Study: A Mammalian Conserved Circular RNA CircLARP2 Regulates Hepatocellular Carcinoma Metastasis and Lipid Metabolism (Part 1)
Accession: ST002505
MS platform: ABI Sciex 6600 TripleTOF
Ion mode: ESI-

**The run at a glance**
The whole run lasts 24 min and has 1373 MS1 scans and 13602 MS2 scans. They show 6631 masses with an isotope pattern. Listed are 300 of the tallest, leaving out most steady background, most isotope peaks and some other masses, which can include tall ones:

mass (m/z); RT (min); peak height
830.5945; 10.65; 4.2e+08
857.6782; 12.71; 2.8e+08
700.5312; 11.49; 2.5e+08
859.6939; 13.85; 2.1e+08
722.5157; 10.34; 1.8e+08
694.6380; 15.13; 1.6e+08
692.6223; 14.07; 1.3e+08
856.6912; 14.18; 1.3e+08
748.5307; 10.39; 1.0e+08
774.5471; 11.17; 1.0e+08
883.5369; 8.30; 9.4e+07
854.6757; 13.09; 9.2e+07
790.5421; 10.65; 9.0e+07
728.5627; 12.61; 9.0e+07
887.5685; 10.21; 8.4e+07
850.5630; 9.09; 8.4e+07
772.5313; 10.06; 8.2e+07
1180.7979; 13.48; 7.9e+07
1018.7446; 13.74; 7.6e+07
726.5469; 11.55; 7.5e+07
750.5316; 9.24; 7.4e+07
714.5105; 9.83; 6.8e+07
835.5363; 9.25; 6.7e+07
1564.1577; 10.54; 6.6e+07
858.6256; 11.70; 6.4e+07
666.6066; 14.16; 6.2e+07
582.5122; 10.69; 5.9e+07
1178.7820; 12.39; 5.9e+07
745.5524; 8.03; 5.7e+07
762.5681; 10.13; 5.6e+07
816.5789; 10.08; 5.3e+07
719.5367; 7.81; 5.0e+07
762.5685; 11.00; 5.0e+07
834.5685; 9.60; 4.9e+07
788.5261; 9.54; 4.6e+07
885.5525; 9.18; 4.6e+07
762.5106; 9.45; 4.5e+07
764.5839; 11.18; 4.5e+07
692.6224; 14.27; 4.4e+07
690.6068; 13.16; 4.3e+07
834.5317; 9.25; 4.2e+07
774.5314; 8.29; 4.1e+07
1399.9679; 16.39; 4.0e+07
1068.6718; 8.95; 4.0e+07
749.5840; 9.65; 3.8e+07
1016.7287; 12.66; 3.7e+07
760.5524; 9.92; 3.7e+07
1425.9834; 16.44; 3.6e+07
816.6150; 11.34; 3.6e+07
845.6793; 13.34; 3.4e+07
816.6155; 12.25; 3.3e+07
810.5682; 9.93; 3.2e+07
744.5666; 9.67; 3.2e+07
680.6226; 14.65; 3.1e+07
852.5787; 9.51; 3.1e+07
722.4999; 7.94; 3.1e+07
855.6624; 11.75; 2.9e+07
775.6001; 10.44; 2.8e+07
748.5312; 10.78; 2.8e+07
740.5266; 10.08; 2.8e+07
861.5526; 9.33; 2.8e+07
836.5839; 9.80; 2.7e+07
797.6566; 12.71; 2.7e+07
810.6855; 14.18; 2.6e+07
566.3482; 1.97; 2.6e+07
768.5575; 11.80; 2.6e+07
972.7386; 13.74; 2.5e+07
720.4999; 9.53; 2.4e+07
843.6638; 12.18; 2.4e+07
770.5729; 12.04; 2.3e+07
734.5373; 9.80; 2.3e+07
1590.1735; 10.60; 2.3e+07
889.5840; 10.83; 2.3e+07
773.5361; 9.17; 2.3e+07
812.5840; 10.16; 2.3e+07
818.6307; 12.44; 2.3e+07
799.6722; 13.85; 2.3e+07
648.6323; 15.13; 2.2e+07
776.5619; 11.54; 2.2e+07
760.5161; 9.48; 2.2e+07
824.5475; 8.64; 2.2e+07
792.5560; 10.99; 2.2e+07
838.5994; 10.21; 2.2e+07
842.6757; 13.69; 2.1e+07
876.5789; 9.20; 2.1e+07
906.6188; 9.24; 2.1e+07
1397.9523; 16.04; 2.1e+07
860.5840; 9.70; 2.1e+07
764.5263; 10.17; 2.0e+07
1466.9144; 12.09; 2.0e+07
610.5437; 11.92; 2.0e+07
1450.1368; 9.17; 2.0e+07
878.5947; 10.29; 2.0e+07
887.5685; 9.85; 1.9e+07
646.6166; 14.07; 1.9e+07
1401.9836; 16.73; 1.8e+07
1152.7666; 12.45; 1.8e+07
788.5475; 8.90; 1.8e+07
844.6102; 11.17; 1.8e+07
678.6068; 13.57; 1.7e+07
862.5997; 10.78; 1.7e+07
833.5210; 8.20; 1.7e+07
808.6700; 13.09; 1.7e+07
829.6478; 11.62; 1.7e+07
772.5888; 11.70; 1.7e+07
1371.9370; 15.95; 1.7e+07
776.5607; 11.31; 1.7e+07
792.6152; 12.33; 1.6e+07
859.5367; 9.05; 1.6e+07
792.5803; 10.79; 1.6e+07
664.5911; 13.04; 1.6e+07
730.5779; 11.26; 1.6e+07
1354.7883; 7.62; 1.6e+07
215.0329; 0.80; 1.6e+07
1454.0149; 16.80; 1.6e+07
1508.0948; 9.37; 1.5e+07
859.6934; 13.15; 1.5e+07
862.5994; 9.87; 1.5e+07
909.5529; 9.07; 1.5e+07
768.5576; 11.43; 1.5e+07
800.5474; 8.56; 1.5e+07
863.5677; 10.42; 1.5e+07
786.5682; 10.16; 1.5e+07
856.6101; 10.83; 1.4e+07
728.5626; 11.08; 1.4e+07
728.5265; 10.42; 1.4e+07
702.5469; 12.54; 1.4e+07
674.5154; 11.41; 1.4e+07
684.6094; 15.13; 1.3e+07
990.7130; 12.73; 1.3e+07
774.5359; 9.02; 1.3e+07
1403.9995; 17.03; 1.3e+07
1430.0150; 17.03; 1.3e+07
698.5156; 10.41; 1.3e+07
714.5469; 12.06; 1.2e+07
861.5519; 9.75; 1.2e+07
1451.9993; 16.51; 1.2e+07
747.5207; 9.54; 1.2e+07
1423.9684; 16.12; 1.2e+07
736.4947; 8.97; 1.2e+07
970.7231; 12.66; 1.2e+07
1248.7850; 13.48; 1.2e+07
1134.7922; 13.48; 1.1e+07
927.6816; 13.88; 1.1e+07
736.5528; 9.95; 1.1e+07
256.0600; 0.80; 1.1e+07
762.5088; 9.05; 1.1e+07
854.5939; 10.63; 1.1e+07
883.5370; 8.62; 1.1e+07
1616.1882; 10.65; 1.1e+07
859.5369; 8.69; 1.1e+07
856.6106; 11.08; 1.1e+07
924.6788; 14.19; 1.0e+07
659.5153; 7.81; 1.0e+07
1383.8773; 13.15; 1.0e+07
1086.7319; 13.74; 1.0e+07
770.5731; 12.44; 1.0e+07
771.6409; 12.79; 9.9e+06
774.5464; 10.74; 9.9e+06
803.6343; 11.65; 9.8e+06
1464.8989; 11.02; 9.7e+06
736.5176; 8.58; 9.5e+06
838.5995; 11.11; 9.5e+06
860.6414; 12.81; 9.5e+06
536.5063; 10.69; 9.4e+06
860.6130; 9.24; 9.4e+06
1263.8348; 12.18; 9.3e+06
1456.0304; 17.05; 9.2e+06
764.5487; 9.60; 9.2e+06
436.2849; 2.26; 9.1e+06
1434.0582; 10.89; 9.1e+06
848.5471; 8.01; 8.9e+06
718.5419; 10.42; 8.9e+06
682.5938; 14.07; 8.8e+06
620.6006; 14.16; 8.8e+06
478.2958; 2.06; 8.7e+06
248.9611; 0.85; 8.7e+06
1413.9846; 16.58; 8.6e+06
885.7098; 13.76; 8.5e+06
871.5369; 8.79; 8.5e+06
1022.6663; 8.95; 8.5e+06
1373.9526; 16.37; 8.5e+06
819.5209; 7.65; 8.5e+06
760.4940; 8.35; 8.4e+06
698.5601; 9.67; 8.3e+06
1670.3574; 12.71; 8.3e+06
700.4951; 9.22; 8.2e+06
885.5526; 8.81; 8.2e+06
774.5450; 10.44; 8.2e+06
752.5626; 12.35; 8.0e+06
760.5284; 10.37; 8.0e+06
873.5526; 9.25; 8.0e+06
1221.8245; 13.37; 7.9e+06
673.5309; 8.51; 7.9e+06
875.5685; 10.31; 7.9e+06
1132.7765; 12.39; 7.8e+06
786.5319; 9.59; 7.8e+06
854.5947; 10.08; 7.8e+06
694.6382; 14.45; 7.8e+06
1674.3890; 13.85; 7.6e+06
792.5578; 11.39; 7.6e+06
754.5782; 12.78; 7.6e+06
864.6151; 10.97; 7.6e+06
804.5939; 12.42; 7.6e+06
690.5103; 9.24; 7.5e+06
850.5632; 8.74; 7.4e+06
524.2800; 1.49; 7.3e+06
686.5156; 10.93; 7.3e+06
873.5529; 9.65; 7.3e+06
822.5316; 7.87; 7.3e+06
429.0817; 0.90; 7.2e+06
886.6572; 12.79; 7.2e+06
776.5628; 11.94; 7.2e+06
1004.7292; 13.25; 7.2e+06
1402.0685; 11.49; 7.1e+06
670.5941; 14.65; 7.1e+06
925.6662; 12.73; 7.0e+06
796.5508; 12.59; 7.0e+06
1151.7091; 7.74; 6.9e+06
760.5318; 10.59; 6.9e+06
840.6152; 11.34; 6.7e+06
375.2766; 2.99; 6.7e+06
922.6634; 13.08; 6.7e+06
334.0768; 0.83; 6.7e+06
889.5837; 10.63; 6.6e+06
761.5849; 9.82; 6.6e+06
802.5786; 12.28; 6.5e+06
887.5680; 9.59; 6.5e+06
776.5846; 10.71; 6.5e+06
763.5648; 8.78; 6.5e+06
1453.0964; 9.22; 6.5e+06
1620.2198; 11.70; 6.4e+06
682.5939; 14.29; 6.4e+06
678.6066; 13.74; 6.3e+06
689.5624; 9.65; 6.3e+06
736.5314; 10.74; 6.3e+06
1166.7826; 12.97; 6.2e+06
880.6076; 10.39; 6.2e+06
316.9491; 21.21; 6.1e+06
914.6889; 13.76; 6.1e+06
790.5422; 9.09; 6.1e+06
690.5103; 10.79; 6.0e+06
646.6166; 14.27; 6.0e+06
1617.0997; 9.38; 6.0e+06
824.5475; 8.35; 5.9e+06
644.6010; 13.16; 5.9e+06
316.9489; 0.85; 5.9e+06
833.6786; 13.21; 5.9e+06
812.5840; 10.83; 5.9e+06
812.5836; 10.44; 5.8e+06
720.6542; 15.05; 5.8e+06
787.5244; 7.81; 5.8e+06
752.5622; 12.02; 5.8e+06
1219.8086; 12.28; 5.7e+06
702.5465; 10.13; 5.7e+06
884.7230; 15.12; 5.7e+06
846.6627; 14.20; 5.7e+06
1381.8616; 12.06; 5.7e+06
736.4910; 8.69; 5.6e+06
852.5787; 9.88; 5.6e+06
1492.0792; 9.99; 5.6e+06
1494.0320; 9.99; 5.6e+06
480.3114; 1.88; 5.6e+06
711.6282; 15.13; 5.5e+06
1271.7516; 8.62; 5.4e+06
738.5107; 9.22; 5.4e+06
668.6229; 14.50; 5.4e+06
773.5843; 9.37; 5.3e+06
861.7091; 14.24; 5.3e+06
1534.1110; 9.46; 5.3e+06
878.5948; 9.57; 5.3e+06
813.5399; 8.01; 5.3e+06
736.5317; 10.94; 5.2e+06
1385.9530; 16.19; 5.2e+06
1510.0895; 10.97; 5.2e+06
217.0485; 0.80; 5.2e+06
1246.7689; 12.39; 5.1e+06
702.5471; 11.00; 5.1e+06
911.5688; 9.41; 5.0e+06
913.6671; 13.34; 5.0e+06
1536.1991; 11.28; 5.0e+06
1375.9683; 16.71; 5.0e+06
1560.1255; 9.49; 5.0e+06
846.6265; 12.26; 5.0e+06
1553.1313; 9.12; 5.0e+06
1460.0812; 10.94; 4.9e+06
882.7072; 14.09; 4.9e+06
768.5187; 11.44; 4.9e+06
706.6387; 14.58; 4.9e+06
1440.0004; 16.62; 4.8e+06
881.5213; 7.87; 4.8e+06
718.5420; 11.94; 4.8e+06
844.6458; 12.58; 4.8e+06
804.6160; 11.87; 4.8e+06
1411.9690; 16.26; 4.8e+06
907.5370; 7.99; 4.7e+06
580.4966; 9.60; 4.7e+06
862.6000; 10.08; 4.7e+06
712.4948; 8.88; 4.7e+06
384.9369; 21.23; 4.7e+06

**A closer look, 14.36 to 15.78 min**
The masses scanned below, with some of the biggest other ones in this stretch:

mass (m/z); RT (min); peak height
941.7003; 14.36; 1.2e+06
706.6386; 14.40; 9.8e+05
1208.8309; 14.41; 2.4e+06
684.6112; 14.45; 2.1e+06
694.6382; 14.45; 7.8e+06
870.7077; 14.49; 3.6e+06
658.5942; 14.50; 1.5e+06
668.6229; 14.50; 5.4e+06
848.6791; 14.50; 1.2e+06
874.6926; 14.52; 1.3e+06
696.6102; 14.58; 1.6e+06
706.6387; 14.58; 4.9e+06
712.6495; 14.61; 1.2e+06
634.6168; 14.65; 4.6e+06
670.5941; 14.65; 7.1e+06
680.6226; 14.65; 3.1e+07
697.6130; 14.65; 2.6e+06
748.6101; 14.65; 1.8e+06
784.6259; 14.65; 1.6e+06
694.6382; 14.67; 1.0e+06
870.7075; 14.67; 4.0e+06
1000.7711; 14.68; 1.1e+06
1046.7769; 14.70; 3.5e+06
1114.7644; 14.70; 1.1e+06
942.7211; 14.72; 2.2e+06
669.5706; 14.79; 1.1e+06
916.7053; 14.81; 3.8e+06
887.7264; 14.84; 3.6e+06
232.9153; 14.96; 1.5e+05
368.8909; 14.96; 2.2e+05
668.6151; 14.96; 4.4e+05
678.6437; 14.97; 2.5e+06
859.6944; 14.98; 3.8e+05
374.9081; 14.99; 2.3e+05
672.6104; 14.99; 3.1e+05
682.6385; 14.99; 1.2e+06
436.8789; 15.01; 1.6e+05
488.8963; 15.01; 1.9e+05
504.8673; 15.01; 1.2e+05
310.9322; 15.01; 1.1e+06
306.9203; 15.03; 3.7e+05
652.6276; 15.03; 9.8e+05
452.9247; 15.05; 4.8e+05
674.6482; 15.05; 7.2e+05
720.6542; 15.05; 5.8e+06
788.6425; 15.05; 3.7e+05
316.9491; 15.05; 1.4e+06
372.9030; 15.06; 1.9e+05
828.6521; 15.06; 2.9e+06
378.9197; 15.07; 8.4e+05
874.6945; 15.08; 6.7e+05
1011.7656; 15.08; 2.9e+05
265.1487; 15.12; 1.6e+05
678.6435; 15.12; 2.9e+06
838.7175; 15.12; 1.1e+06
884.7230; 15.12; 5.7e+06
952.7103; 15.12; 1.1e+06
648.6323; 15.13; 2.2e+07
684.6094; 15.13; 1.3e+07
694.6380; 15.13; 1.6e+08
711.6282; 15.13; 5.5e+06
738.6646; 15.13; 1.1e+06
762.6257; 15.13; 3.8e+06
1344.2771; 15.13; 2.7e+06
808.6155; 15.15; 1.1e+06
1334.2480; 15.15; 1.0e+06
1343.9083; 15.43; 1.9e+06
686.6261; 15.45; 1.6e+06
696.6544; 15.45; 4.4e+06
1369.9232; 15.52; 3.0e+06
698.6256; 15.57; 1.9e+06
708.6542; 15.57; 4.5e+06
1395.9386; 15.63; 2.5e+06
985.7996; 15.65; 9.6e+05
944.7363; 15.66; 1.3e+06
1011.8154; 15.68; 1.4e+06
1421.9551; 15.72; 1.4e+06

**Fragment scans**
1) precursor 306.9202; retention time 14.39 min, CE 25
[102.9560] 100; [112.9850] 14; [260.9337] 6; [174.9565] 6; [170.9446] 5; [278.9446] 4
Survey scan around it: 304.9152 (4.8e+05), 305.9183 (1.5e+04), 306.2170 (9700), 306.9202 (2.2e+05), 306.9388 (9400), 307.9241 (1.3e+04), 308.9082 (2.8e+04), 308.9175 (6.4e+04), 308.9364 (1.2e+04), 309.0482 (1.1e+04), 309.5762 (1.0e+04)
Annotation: Likely inorganic or metal-containing ion.

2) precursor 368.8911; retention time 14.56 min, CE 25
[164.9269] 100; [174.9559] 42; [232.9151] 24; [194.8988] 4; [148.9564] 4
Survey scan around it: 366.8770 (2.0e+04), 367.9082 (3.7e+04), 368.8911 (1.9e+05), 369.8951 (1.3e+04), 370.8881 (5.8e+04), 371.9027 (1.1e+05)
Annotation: Likely inorganic or metal-containing ion.

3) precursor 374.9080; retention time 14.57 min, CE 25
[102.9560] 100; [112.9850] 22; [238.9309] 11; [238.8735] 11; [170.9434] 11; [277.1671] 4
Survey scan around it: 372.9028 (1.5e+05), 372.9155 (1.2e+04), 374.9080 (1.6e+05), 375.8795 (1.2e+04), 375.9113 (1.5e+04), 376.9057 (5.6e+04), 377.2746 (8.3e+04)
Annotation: Likely salt cluster ion: C5H5O10ClNa5-. A better scan would help confirm this.

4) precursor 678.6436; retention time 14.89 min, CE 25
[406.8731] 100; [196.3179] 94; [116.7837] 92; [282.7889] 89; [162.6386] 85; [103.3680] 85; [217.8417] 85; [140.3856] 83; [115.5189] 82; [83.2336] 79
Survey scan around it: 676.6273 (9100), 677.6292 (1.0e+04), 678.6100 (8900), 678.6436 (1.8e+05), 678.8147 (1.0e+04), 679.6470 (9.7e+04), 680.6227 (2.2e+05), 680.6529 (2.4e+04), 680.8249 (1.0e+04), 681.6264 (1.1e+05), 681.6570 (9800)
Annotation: Ion formula probably C43H84NO4-. A better scan would help confirm this. Some main peaks are unassigned, so the spectrum may be mixed.

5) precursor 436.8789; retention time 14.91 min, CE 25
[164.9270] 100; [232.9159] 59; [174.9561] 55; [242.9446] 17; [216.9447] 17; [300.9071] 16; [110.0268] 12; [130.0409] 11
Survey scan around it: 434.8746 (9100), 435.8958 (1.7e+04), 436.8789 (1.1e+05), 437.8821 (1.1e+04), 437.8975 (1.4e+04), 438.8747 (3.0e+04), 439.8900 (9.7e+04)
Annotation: Likely inorganic or metal-containing ion.

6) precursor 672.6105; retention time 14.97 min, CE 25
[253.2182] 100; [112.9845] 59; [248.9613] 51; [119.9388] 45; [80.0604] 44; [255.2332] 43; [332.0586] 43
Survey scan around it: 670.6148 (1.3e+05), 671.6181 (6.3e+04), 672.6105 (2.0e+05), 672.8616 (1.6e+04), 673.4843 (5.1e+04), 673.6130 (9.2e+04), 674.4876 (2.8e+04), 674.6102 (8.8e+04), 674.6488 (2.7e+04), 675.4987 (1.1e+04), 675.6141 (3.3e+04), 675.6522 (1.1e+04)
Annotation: Ion formula probably C41H83ClNO3-. Another ion of the same compound would help confirm this. Some main peaks are unassigned, so the spectrum may be mixed.

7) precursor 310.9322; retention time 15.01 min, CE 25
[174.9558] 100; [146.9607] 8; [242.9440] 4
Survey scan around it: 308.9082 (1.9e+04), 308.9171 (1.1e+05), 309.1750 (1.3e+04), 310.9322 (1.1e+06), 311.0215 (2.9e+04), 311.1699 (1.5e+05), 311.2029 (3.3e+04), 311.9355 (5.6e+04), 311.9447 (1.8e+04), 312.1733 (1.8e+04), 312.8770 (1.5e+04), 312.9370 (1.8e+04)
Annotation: Likely inorganic or metal-containing ion.

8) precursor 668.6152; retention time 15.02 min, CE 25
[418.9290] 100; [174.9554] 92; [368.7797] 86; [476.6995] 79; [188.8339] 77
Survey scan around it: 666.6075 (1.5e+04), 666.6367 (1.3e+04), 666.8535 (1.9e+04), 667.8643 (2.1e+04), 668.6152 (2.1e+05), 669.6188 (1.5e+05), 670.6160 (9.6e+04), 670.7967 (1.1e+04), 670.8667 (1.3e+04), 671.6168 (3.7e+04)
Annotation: Likely inorganic or metal-containing ion.

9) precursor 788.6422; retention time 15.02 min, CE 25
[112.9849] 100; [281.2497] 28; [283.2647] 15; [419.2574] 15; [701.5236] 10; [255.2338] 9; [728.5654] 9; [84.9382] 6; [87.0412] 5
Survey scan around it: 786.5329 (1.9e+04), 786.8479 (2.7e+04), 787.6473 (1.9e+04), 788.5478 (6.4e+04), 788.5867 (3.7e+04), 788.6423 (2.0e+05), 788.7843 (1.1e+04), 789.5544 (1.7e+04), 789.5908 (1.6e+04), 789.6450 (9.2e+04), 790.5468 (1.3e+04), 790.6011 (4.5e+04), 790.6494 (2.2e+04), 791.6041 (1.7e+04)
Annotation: Probably Cer 44:2;O2, C44H85NO3, as [M+CF3COO]-. Another ion of the same compound would help confirm this.
Fragment ions: 283.2647 = C18H35O2-; 281.2497 = C18H33O2-; 255.2338 = C16H31O2-; 112.9849 = C2F3O2-

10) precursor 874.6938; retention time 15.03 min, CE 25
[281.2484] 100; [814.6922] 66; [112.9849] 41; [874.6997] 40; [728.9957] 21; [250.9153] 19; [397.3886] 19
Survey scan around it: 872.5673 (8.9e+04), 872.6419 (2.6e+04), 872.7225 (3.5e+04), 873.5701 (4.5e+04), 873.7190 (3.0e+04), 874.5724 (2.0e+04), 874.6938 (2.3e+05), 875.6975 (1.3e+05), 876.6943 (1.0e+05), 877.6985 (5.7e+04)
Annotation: Composition C49H97NO9P-; not identified further. A better scan would help confirm this.

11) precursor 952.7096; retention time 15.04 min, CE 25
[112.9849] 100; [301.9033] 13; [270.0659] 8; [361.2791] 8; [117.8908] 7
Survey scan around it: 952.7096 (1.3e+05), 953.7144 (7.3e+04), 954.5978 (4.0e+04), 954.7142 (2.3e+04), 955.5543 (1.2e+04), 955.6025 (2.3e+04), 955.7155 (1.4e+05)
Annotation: Ion formula probably C52H99NNaO12-. Another ion of the same compound would help confirm this.

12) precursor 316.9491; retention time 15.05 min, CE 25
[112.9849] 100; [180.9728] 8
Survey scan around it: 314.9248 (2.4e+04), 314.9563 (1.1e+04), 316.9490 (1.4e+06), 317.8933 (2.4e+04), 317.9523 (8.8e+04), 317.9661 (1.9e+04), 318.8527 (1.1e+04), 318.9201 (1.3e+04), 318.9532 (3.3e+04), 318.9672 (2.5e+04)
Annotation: Likely inorganic or metal-containing ion.

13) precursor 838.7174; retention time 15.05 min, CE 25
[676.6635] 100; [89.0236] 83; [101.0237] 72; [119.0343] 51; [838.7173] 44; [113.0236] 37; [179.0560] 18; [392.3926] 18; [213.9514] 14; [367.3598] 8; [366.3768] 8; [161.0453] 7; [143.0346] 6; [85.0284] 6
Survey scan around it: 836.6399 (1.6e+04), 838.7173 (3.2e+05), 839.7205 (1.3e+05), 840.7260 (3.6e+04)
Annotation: C50H96NO8-; most likely C50H97NO8 as [M-H]-. No structure assigned.

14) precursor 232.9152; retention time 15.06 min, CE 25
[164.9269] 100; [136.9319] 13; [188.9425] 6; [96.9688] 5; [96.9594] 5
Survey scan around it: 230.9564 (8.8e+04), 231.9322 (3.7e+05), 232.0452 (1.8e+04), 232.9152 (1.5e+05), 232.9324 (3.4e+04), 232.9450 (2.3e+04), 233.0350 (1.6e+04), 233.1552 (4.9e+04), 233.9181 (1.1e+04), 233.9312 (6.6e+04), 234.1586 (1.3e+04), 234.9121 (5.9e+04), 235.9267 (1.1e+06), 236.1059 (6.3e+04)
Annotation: Likely inorganic or metal-containing ion.

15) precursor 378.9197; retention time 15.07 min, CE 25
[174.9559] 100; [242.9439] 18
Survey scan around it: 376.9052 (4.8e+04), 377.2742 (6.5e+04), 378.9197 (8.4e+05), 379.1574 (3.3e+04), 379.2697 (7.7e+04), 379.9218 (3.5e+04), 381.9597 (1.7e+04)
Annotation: Likely inorganic or metal-containing ion.

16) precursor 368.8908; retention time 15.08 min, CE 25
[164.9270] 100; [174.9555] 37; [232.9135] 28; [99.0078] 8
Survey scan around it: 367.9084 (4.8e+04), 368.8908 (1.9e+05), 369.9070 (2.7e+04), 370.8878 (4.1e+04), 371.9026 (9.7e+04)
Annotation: Likely inorganic or metal-containing ion.

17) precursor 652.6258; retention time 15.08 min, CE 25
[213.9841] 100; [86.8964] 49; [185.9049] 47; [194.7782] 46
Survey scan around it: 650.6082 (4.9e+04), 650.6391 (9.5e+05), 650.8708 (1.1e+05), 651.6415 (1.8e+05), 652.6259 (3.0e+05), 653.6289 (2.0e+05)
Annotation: Likely inorganic or metal-containing ion.

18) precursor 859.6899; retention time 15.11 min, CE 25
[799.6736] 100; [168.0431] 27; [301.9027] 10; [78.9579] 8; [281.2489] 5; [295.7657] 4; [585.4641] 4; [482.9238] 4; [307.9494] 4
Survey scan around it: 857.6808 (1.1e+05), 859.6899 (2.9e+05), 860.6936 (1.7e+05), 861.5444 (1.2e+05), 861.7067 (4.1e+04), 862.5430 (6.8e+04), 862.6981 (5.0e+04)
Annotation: C48H96N2O8P-; most likely C47H95N2O6P as [M+HCOO]-. No structure assigned.
Fragment ions: 799.6736 = C46H92N2O6P- (C2H4O2 lost); 585.4641 = C29H66N2O7P-; 281.2489 = C18H33O2-; 168.0431 = C4H11NO4P-

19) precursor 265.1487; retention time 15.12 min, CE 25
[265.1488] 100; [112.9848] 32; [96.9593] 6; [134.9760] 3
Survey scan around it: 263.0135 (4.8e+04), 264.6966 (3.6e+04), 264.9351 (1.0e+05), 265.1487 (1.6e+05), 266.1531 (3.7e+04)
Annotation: Composition C12H25O4S-; not identified further.

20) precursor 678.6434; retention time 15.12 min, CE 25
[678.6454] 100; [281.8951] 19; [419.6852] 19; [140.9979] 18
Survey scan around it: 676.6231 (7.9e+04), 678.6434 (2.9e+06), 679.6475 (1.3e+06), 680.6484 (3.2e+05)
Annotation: Ion formula probably C43H84NO4-. A better scan would help confirm this.

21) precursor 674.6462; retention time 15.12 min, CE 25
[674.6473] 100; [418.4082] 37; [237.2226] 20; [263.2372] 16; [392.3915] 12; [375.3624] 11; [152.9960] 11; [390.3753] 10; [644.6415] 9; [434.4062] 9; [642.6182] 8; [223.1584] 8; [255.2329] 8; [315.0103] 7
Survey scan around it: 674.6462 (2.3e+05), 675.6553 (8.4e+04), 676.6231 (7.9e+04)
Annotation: Appears at about the same time as scan 9, and together they fit one molecule, C44H85NO3, as [M+CF3COO]- there and [M-H]- here. So this ion is probably C44H84NO3-.

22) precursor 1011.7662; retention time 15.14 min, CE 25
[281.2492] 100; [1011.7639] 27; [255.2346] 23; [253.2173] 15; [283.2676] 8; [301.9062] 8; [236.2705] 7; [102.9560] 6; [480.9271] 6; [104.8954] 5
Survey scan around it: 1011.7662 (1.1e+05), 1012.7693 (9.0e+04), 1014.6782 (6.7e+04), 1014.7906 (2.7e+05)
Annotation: C58H108O11P-; most likely C58H109O11P as [M-H]-. No structure assigned. Class: Glycerophospholipids.
Fragment ions: 1011.7639 = C58H108O11P- precursor; 281.2492 = C18H33O2-; 255.2346 = C16H31O2-; 253.2173 = C16H29O2-
Chance of each structure for C58H109O11P [M-H]-: CCCCCCCCC=CCCCCCCCC(=O)OCC(COP(=O)(O)OCC(CO)OC(=O)CCCCCCCCCCCCCCC)OC(=O)CCCCCCCC=CCCCCCCCC, p=0.14; CCCCCCC=CCCCCCCCC(=O)OCC(COP(=O)(O)OCC(CO)OC(=O)CCCCCCCCCCCCCCCCC)OC(=O)CCCCCCCC=CCCCCCCCC, p=0.09; CCCCCCCCC=CCCCCCCCC(=O)OCC(COP(=O)(O)OCC(O)COC(=O)CCCCCCCCCCCCCCC)OC(=O)CCCCCCCC=CCCCCCCCC, p=0.06; other, p=0.71

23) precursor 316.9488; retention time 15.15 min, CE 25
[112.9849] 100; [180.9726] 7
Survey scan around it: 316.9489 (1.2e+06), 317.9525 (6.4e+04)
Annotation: Likely inorganic or metal-containing ion.

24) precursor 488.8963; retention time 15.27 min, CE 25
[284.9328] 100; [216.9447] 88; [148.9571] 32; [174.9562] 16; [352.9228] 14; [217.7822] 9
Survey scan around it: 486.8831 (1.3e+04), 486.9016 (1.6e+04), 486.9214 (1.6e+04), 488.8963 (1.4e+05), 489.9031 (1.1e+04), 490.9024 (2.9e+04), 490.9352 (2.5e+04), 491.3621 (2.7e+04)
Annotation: Likely inorganic or metal-containing ion.

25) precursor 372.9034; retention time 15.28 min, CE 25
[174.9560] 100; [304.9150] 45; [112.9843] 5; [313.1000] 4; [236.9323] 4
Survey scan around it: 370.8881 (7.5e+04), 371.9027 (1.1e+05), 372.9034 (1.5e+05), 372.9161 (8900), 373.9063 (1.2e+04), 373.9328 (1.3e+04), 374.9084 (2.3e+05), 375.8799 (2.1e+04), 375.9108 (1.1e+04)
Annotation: Likely inorganic or metal-containing ion. A better scan would help confirm this.

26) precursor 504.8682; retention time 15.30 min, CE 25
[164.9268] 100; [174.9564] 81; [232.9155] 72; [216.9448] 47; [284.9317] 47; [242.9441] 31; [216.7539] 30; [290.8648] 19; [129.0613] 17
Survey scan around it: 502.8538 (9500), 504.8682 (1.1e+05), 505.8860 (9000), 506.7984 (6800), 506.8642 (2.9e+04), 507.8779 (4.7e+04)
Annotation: Likely inorganic or metal-containing ion.

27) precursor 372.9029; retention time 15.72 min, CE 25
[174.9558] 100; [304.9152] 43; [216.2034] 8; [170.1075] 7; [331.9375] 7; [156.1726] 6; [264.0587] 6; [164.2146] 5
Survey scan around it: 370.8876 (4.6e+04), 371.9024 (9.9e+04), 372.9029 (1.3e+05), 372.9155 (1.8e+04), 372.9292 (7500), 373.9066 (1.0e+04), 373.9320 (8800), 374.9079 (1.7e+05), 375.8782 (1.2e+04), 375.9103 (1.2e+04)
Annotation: Likely inorganic or metal-containing ion. A better scan would help confirm this.

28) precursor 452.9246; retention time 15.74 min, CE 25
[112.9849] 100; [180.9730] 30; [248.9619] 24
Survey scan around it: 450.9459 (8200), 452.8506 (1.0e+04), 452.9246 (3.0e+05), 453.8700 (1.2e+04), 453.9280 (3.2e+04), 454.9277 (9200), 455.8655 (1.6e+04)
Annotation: Likely inorganic or metal-containing ion.

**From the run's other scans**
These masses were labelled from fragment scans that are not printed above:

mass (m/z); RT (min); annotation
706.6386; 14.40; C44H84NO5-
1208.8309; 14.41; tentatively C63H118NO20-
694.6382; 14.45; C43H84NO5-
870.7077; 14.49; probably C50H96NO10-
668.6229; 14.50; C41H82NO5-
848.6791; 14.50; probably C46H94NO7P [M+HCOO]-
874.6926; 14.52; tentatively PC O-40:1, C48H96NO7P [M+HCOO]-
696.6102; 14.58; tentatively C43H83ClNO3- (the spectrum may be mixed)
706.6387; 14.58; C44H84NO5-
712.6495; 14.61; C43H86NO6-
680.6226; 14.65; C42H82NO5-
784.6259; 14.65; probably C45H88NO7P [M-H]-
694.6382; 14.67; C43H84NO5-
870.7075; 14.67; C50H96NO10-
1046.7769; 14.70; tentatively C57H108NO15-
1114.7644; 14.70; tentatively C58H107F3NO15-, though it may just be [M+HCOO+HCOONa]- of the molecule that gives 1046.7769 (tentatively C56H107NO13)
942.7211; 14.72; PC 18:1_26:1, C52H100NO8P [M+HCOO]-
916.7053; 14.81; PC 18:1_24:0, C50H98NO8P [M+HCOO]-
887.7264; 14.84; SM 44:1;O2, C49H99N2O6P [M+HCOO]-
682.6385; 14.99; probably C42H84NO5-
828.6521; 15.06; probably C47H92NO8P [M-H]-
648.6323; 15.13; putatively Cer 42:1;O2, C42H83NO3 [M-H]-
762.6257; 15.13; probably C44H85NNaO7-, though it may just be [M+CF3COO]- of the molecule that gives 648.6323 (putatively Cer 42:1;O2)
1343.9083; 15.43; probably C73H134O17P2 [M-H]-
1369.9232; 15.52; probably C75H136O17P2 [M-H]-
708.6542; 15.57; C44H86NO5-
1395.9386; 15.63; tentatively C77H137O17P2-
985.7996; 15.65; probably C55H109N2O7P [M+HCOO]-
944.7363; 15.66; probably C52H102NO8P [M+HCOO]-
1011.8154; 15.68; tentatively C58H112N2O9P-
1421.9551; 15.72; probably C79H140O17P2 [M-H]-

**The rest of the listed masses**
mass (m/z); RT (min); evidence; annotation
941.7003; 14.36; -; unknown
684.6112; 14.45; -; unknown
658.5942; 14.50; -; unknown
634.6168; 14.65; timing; probably [M-H]- of the molecule that gives 680.6226 (C41H81NO3)
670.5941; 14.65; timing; probably [M+Cl]- of the molecule that gives 680.6226 (C41H81NO3)
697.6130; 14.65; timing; probably [M+NO3]- of the molecule that gives 680.6226 (C41H81NO3)
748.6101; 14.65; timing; probably [M+HCOO+HCOONa]- of the molecule that gives 680.6226 (C41H81NO3)
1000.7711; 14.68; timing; probably [M-H]- of the molecule that gives 1046.7769 (tentatively C56H107NO13)
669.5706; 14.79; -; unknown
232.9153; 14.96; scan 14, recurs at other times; probably an inorganic or metal-containing ion (perhaps background, or a peak's tail)
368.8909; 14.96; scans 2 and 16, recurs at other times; probably an inorganic or metal-containing ion (perhaps background, or a peak's tail)
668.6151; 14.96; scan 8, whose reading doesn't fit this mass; unknown
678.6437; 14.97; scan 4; tentatively C43H84NO4- (the spectrum may be mixed)
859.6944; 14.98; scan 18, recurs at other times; probably C47H95N2O6P [M+HCOO]- (perhaps background, or a peak's tail)
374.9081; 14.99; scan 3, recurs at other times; probably a salt cluster ion (perhaps background, or a peak's tail)
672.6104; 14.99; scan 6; tentatively C41H83ClNO3- (the spectrum may be mixed)
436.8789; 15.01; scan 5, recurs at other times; probably an inorganic or metal-containing ion (perhaps background, or a peak's tail)
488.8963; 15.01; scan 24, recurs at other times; probably an inorganic or metal-containing ion (perhaps background, or a peak's tail)
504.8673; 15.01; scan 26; probably an inorganic or metal-containing ion
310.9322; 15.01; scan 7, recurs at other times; probably an inorganic or metal-containing ion (perhaps background, or a peak's tail)
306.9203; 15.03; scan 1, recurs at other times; probably an inorganic or metal-containing ion (perhaps background, or a peak's tail)
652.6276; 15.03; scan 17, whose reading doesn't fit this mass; unknown
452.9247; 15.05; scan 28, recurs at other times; probably an inorganic or metal-containing ion (perhaps background, or a peak's tail)
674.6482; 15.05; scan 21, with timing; probably [M-H]- of the molecule that gives 788.6425 (likely Cer 44:2;O2)
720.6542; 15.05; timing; probably [M+HCOO]- of the molecule that gives 788.6425 (likely Cer 44:2;O2)
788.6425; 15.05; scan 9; likely Cer 44:2;O2, C44H85NO3 [M+CF3COO]-
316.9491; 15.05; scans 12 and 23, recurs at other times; probably an inorganic or metal-containing ion (perhaps background, or a peak's tail)
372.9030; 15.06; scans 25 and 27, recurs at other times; probably an inorganic or metal-containing ion (perhaps background, or a peak's tail)
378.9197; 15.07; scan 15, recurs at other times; probably an inorganic or metal-containing ion (perhaps background, or a peak's tail)
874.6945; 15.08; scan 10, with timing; probably C49H97NO9P-, though it may just be [M+Cl]- of the molecule that gives 838.7175 (C50H97NO8)
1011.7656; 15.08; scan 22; probably C58H109O11P [M-H]-
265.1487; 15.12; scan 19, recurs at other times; probably C12H25O4S- (perhaps background, or a peak's tail)
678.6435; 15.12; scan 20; tentatively C43H84NO4-
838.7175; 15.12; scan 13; probably C50H97NO8 [M-H]-
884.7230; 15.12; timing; probably [M+HCOO]- of the molecule that gives 838.7175 (C50H97NO8)
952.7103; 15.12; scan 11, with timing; tentatively C52H99NNaO12-, though it may just be [M+CF3COO]- of the molecule that gives 838.7175 (C50H97NO8)
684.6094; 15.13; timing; probably [M+Cl]- of the molecule that gives 648.6323 (putatively Cer 42:1;O2)
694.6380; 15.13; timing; probably [M+HCOO]- of the molecule that gives 648.6323 (putatively Cer 42:1;O2)
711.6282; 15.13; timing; probably [M+NO3]- of the molecule that gives 648.6323 (putatively Cer 42:1;O2)
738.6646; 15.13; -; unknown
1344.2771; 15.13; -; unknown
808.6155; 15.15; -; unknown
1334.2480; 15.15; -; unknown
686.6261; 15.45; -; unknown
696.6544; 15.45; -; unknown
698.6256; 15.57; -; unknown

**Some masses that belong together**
- At 14.65 min, 5 masses probably come from one molecule, C41H81NO3: 680.6226 [M+HCOO]-, 634.6168 [M-H]-, 670.5941 [M+Cl]-, 697.6130 [M+NO3]- and 748.6101 [M+HCOO+HCOONa]-.
- At 14.70 min, 2 masses probably come from one molecule, C56H107NO13: 1046.7769 [M+HCOO]- and 1000.7711 [M-H]-.
- At 15.05 min, 3 masses probably come from one molecule, likely Cer 44:2;O2 (C44H85NO3): 788.6425 [M+CF3COO]-, 674.6482 [M-H]- and 720.6542 [M+HCOO]-.
- At 15.12 min, 2 masses probably come from one molecule, C50H97NO8: 838.7175 [M-H]- and 884.7230 [M+HCOO]-.
- At 15.13 min, 4 masses probably come from one molecule, putatively Cer 42:1;O2 (C42H83NO3): 648.6323 [M-H]-, 694.6380 [M+HCOO]-, 684.6094 [M+Cl]- and 711.6282 [M+NO3]-.